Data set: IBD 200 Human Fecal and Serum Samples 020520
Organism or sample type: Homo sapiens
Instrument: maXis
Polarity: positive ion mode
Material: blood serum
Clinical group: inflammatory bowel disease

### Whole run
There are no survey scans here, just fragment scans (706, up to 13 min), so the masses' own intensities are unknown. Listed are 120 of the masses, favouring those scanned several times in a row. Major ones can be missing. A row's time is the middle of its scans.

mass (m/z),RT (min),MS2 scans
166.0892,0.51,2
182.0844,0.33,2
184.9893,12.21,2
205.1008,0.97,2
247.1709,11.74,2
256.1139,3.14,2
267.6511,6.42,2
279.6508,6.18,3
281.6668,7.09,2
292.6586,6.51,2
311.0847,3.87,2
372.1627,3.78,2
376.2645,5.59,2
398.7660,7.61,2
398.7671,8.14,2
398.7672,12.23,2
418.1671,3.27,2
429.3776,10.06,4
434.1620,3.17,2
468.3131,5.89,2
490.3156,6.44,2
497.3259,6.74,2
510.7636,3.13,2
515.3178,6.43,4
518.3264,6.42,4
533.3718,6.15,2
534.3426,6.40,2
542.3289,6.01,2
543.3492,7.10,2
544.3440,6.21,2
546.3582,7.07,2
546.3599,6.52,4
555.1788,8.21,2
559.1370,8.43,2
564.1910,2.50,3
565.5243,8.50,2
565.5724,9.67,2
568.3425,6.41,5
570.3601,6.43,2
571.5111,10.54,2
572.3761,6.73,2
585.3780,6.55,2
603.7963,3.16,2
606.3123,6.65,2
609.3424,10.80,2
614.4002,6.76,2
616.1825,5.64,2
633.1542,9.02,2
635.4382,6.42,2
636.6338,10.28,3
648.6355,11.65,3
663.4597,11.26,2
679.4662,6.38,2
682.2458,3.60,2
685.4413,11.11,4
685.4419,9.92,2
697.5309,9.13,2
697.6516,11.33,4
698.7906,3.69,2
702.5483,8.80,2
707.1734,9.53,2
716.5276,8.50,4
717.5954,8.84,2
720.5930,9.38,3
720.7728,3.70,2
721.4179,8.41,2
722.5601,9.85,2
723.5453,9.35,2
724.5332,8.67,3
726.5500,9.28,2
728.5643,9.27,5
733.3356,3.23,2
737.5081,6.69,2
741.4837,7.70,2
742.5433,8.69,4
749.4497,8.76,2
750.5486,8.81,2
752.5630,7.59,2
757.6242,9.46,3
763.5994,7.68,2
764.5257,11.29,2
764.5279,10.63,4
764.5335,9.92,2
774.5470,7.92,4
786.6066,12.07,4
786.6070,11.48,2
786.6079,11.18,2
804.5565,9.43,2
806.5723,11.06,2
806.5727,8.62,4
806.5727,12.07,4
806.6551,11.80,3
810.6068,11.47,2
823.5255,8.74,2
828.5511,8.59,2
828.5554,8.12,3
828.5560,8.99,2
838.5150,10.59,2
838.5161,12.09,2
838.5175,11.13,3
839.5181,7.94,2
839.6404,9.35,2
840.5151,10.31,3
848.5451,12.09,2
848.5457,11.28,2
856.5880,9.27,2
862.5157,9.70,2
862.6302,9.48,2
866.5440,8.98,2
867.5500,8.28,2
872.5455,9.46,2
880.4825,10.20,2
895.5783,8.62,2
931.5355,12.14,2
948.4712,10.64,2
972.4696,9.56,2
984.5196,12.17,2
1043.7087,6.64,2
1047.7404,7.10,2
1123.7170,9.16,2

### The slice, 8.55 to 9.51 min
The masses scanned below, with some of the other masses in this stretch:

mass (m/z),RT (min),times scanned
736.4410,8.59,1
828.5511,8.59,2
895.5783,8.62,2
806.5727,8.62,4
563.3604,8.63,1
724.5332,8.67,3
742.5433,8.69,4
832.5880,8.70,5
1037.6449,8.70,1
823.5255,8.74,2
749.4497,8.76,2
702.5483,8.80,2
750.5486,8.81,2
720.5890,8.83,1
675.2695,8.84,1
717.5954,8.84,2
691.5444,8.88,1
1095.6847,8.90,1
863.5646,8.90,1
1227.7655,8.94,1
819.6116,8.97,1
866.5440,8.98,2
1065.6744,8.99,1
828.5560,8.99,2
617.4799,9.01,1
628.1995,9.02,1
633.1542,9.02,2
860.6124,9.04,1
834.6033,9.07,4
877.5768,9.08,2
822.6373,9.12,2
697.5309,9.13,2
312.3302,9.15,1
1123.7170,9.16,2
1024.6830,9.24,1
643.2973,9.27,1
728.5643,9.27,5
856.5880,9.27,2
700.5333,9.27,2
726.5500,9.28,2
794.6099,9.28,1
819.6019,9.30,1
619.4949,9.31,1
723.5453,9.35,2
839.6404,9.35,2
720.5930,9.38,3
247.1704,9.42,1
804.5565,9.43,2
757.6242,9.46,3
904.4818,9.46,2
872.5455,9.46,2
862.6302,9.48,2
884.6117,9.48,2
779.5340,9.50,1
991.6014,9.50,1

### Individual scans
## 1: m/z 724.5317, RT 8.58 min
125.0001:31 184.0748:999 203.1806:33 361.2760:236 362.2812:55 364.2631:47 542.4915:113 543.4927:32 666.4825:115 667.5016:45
Ion formula C41H75NO7P+; adduct and structure open. Estimated probability 0.99.
Peak assignments: 184.0748: C12H10NO+; 361.2760: C26H35N+•; 364.2631: C25H34NO+; 542.4915: C36H64NO2+; 666.4825: C38H69NO6P+ loss of C3H6O

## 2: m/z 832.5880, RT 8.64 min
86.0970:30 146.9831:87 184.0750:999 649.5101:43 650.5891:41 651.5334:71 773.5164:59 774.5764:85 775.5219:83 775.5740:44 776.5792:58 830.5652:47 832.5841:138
C48H83NO8P+; most likely C48H82NO8P as [M+H]+. No structure assigned. Estimated probability 0.90. Likely class: Glycerophospholipids.
Peak assignments: 146.9831: C4H4O4P+; 184.0750: C12H10NO+; 650.5891: C44H76NO2+; 774.5764: C46H81NO6P+ loss of C2H2O2; 832.5841: precursor

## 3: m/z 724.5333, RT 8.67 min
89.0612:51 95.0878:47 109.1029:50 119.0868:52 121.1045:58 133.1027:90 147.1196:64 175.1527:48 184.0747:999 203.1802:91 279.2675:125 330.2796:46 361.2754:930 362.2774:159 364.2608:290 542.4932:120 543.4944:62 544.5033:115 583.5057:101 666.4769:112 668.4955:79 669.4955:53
Ion formula C41H75NO7P+; adduct and structure open. Estimated probability 0.99.
Peak assignments: 184.0747: C12H10NO+; 203.1802: C15H23+; 279.2675: C19H35O+; 330.2796: C22H36NO+; 364.2608: C18H39NO4P+; 542.4932: C36H64NO2+; 543.4944: C40H63+; 583.5057: C39H67O3+

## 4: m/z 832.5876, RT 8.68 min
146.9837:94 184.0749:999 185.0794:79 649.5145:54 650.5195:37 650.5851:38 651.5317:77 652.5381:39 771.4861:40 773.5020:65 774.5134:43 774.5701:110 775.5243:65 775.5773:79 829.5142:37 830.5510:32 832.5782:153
C48H83NO8P+; most likely C48H82NO8P as [M+H]+. No structure assigned. Estimated probability 0.90. Likely class: Glycerophospholipids.
Peak assignments: 146.9837: C4H4O4P+; 184.0749: C12H10NO+; 649.5145: C36H74O7P+; 775.5243: C45H76O8P+ loss of C3H7N; 832.5782: precursor

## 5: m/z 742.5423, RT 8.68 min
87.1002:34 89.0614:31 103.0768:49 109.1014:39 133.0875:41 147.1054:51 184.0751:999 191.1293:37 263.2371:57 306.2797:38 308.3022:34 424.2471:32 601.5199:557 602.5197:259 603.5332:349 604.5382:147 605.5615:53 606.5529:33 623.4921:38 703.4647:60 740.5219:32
Ion formula C41H77NO8P+; adduct and structure open. Estimated probability 0.99.
Peak assignments: 184.0751: C12H10NO+; 263.2371: C18H31O+; 601.5199: C39H69O4+; 603.5332: C39H71O4+

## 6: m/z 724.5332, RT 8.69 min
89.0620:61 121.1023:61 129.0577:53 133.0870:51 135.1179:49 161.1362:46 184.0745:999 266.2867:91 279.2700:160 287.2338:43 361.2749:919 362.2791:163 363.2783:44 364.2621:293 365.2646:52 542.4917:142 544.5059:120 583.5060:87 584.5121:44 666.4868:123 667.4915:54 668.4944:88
Ion formula C41H75NO7P+; adduct and structure open. Estimated probability 0.99. Likely class: Glycerophospholipids.
Peak assignments: 361.2749: C23H37O3+; 542.4917: C36H64NO2+; 583.5060: C39H67O3+; 666.4868: C38H69NO6P+ loss of C3H6O

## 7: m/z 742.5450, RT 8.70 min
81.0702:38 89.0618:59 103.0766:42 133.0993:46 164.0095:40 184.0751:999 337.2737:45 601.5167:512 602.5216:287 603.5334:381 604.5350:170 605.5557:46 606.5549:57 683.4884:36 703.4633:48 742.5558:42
Fragments are those of a phosphatidylethanolamine. Mass fits PE 36:3, C41H76NO8P, as [M+H]+. Sum composition; the individual chains are not resolved.
Peak assignments: 337.2737: C21H37O3+; 601.5167: C39H69O4+; 603.5334: C39H71O4+

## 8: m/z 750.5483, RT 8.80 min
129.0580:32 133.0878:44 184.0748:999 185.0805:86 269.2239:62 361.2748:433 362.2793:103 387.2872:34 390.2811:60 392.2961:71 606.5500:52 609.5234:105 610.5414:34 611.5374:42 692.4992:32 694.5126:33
Ion formula C43H77NO7P+; adduct and structure open. Estimated probability 0.96.
Peak assignments: 184.0748: C12H10NO+; 361.2748: C23H37O3+; 392.2961: C27H38NO+; 609.5234: C41H69O3+; 611.5374: C41H71O3+

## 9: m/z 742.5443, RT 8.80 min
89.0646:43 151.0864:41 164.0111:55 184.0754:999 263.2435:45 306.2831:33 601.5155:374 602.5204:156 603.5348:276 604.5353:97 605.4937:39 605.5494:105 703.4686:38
C41H77NO8P+; most likely C41H76NO8P as [M+H]+. No structure assigned. Estimated probability 0.93.
Peak assignments: 164.0111: C4H7NO4P+; 184.0754: C12H10NO+; 601.5155: C39H69O4+; 603.5348: C39H71O4+; 605.5494: C39H73O4+

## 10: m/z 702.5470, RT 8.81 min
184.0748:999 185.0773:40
Tentative formulas, best first: C41H72N3O6+ 0.14.

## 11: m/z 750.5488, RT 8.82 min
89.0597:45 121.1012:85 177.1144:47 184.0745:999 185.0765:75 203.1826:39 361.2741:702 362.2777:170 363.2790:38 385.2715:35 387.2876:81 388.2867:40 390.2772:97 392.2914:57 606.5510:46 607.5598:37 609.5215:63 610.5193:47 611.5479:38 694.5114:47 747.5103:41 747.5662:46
Ion formula C43H77NO7P+; adduct and structure open. Estimated probability 0.96.
Peak assignments: 121.1012: C9H13+; 361.2741: C23H37O3+; 387.2876: C25H39O3+; 392.2914: C20H43NO4P+

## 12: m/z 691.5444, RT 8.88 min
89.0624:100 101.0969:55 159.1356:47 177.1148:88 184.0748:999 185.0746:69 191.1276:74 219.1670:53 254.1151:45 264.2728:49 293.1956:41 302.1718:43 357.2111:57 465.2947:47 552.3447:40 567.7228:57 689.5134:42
Likely the lipid SM 32:1;O3 (C37H75N2O7P, [M+H]+). Estimated probability 0.73.
Peak assignments: 101.0969: C6H13O+; 184.0748: C12H10NO+; 191.1276: C9H19O4+; 254.1151: C9H21NO5P+; 302.1718: C11H29NO6P+; 465.2947: C23H46O7P+

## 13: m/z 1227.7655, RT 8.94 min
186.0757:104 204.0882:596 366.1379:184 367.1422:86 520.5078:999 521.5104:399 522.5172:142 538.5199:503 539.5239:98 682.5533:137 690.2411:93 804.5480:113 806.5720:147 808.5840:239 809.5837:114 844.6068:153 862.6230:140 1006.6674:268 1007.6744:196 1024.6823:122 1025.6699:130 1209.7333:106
Ion formula C60H111N2O23+; adduct and structure open. Estimated probability 0.95.
Peak assignments: 186.0757: C8H12NO4+; 204.0882: C11H12N2O2+•; 366.1379: C14H24NO10+; 804.5480: C42H78NO13+; 808.5840: C45H80N2O10+•; 862.6230: C46H88NO13+; 1006.6674: C52H96NO17+; 1007.6744: C49H99O20+; 1024.6823: C52H98NO18+; 1025.6699: C51H97N2O18+

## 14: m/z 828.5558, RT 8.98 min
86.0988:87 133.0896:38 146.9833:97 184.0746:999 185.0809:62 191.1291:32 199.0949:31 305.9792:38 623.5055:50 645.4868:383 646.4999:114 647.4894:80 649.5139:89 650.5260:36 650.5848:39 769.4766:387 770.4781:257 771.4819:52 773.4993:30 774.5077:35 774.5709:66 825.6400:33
Ion formula probably C46H80NNaO8P+. Estimated probability 0.87. Likely class: Glycerophospholipids. This scan alone may not settle the call.
Peak assignments: 146.9833: C4H4O4P+; 769.4766: C43H71NaO8P+ loss of C3H9N

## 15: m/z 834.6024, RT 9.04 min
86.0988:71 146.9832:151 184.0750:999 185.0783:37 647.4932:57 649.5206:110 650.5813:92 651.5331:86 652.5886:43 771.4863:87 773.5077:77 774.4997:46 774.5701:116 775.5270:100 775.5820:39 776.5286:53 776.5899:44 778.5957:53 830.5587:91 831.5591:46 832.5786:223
A weak lead: PC 40:6, C48H84NO8P, [M+H]+. This scan alone may not settle the call. Estimated probability 0.68.
Peak assignments: 146.9832: C4H4O4P+; 184.0750: C12H10NO+; 649.5206: C43H69O4+; 652.5886: C40H78NO5+; 775.5270: C45H76O8P+ loss of C3H9N

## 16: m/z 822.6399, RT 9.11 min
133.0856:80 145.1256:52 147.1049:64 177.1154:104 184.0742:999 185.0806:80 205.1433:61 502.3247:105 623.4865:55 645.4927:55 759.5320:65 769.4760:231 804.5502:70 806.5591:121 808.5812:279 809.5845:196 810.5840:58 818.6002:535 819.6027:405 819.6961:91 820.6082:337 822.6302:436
Level 3: PC O-40:5 | C48H88NO7P | [M+H]+. Sum composition; the individual chains are not resolved.
Peak assignments: 177.1154: C11H15NO+•; 184.0742: C5H15NO4P+; 185.0806: C9H13O4+; 205.1433: C10H21O4+; 822.6302: precursor

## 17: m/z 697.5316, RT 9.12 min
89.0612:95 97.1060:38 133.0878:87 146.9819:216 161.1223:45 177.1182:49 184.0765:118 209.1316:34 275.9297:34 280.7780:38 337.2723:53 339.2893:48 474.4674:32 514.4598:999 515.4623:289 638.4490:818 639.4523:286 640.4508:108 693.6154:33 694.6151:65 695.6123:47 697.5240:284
C37H75N2NaO6P+; most likely C37H75N2O6P as [M+Na]+. No structure assigned. Estimated probability 0.96.
Peak assignments: 146.9819: C2H5NaO4P+; 184.0765: C12H10NO+; 638.4490: C34H66NNaO6P+ loss of C3H9N; 697.5240: precursor

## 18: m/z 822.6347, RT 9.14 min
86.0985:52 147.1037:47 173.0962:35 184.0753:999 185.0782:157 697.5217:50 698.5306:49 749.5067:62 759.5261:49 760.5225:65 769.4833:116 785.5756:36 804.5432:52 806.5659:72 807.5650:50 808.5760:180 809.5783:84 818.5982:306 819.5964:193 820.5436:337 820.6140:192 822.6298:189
Ion formula probably C48H87NO7P+. What was isolated is the M+2 isotope of that ion.

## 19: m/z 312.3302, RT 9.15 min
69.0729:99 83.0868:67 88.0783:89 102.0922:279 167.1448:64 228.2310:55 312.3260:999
C20H42NO+; most likely C20H41NO as [M+H]+. No structure assigned. This scan alone may not settle the call. Estimated probability 0.85.
Peak assignments: 102.0922: C5H12NO+; 228.2310: C14H30NO+ loss of C6H12; 312.3260: precursor
Possible structures for C20H41NO [M+H]+ (probability): 13% amylamine-C15:0, CCCCCCCCCCCCCCC(=O)NCCCCC; 5% Icosanamide, CCCCCCCCCCCCCCCCCCCC(N)=O; 82% none of these

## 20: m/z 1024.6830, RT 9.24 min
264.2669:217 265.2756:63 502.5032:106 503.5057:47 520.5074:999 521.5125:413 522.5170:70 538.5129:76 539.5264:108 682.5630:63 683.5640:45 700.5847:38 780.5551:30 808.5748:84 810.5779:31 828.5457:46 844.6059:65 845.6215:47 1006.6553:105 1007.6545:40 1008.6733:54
Ion formula C52H98NO18+; adduct and structure open. This scan alone may not settle the call. Some main peaks are unassigned, so the spectrum may be mixed.

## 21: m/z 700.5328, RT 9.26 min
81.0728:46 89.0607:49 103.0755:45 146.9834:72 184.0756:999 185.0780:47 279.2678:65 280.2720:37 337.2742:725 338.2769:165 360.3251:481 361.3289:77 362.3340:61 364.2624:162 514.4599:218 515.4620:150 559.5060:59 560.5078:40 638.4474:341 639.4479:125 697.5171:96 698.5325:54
Ion formula C39H75NO7P+; adduct and structure open. Estimated probability 0.97.
Peak assignments: 103.0755: C5H11O2+; 146.9834: C4H4O4P+; 184.0756: C12H10NO+; 279.2678: C19H35O+; 337.2742: C21H37O3+; 360.3251: C24H42NO+; 514.4599: C34H60NO2+; 515.4620: C38H59+; 559.5060: C37H67O3+

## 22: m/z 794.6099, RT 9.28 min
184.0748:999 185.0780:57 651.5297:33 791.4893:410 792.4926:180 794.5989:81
Ion formula probably C44H86NNaO7P+. This ion alone may not settle the call. Estimated probability 0.79.
Peak assignments: 184.0748: C12H10NO+; 794.5989: precursor

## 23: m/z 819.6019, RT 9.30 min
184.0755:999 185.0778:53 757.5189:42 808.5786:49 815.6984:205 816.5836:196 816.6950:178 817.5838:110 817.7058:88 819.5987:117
A weak lead: PC 36:2;O2, C44H84NO10P, [M+H]+. What was isolated is the M+1 isotope of that ion. Estimated probability 0.63.

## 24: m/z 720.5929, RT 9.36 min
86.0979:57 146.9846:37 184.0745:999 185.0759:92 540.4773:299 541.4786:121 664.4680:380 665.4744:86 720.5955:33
Likely the lipid PC O-32:0 (C40H82NO7P, [M+H]+). Estimated probability 0.73.

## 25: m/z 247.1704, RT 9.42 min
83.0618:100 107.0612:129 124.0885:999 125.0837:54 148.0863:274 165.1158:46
The ion at 124.0885 would be the monomer if this is a proton-bound dimer. Tentative formulas, best first: C16H23O2+ 0.15.

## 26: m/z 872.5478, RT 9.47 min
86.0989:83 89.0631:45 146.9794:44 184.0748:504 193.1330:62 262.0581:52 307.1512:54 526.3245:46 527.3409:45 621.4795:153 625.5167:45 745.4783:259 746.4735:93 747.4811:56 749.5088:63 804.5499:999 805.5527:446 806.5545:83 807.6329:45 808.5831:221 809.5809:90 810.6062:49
Ion formula probably C47H80NNaO10P+. This ion alone may not settle the call. Estimated probability 0.68.
Peak assignments: 184.0748: C12H10NO+; 307.1512: C15H24NaO5+; 526.3245: C26H50NNaO6P+

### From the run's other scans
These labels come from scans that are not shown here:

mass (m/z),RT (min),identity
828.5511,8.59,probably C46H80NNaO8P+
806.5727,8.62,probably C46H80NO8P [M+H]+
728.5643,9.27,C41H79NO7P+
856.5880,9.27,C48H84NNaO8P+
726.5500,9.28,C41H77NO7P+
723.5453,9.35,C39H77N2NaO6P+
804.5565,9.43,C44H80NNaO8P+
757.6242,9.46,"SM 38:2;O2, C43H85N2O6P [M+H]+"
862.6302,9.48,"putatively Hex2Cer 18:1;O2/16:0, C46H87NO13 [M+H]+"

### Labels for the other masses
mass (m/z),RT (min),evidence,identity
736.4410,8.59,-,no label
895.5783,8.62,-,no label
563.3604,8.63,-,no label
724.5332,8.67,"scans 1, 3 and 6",C41H75NO7P+
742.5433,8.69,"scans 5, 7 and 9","PE 36:3, C41H76NO8P [M+H]+"
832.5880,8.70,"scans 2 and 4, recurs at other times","probably C48H82NO8P [M+H]+ (perhaps background, or a peak's tail)"
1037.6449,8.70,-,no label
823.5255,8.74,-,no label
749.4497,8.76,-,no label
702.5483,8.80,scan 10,no label
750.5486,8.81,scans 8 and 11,C43H77NO7P+
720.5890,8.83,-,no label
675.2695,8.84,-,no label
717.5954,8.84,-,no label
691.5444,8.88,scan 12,"likely SM 32:1;O3, C37H75N2O7P [M+H]+"
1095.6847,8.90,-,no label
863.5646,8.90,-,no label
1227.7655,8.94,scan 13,C60H111N2O23+
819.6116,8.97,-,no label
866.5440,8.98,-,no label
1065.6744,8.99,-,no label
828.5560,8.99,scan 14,tentatively C46H80NNaO8P+
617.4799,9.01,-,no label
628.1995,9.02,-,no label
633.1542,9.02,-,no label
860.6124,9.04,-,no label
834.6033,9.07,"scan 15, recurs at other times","tentatively PC 40:6, C48H84NO8P [M+H]+ (perhaps background, or a peak's tail)"
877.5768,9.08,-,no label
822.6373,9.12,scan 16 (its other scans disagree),"PC O-40:5, C48H88NO7P [M+H]+"
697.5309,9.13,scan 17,probably C37H75N2O6P [M+Na]+
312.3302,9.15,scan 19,probably C20H41NO [M+H]+
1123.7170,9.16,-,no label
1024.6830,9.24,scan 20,probably C52H98NO18+ (the spectrum may be mixed)
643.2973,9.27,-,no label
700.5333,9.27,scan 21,C39H75NO7P+
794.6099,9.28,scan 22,tentatively C44H86NNaO7P+
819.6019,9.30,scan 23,perhaps an isotope peak of C44H85NO10P+
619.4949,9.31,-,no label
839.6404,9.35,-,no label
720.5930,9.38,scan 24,"likely PC O-32:0, C40H82NO7P [M+H]+"
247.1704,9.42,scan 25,no label
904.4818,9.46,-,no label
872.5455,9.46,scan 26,tentatively C47H80NNaO10P+
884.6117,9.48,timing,probably [M+Na]+ of the molecule that gives 862.6302 (putatively Hex2Cer 18:1;O2/16:0)
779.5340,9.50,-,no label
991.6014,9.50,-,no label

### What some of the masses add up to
- At 9.48 min, 2 masses probably come from one molecule, putatively Hex2Cer 18:1;O2/16:0 (C46H87NO13): 862.6302 [M+H]+ and 884.6117 [M+Na]+.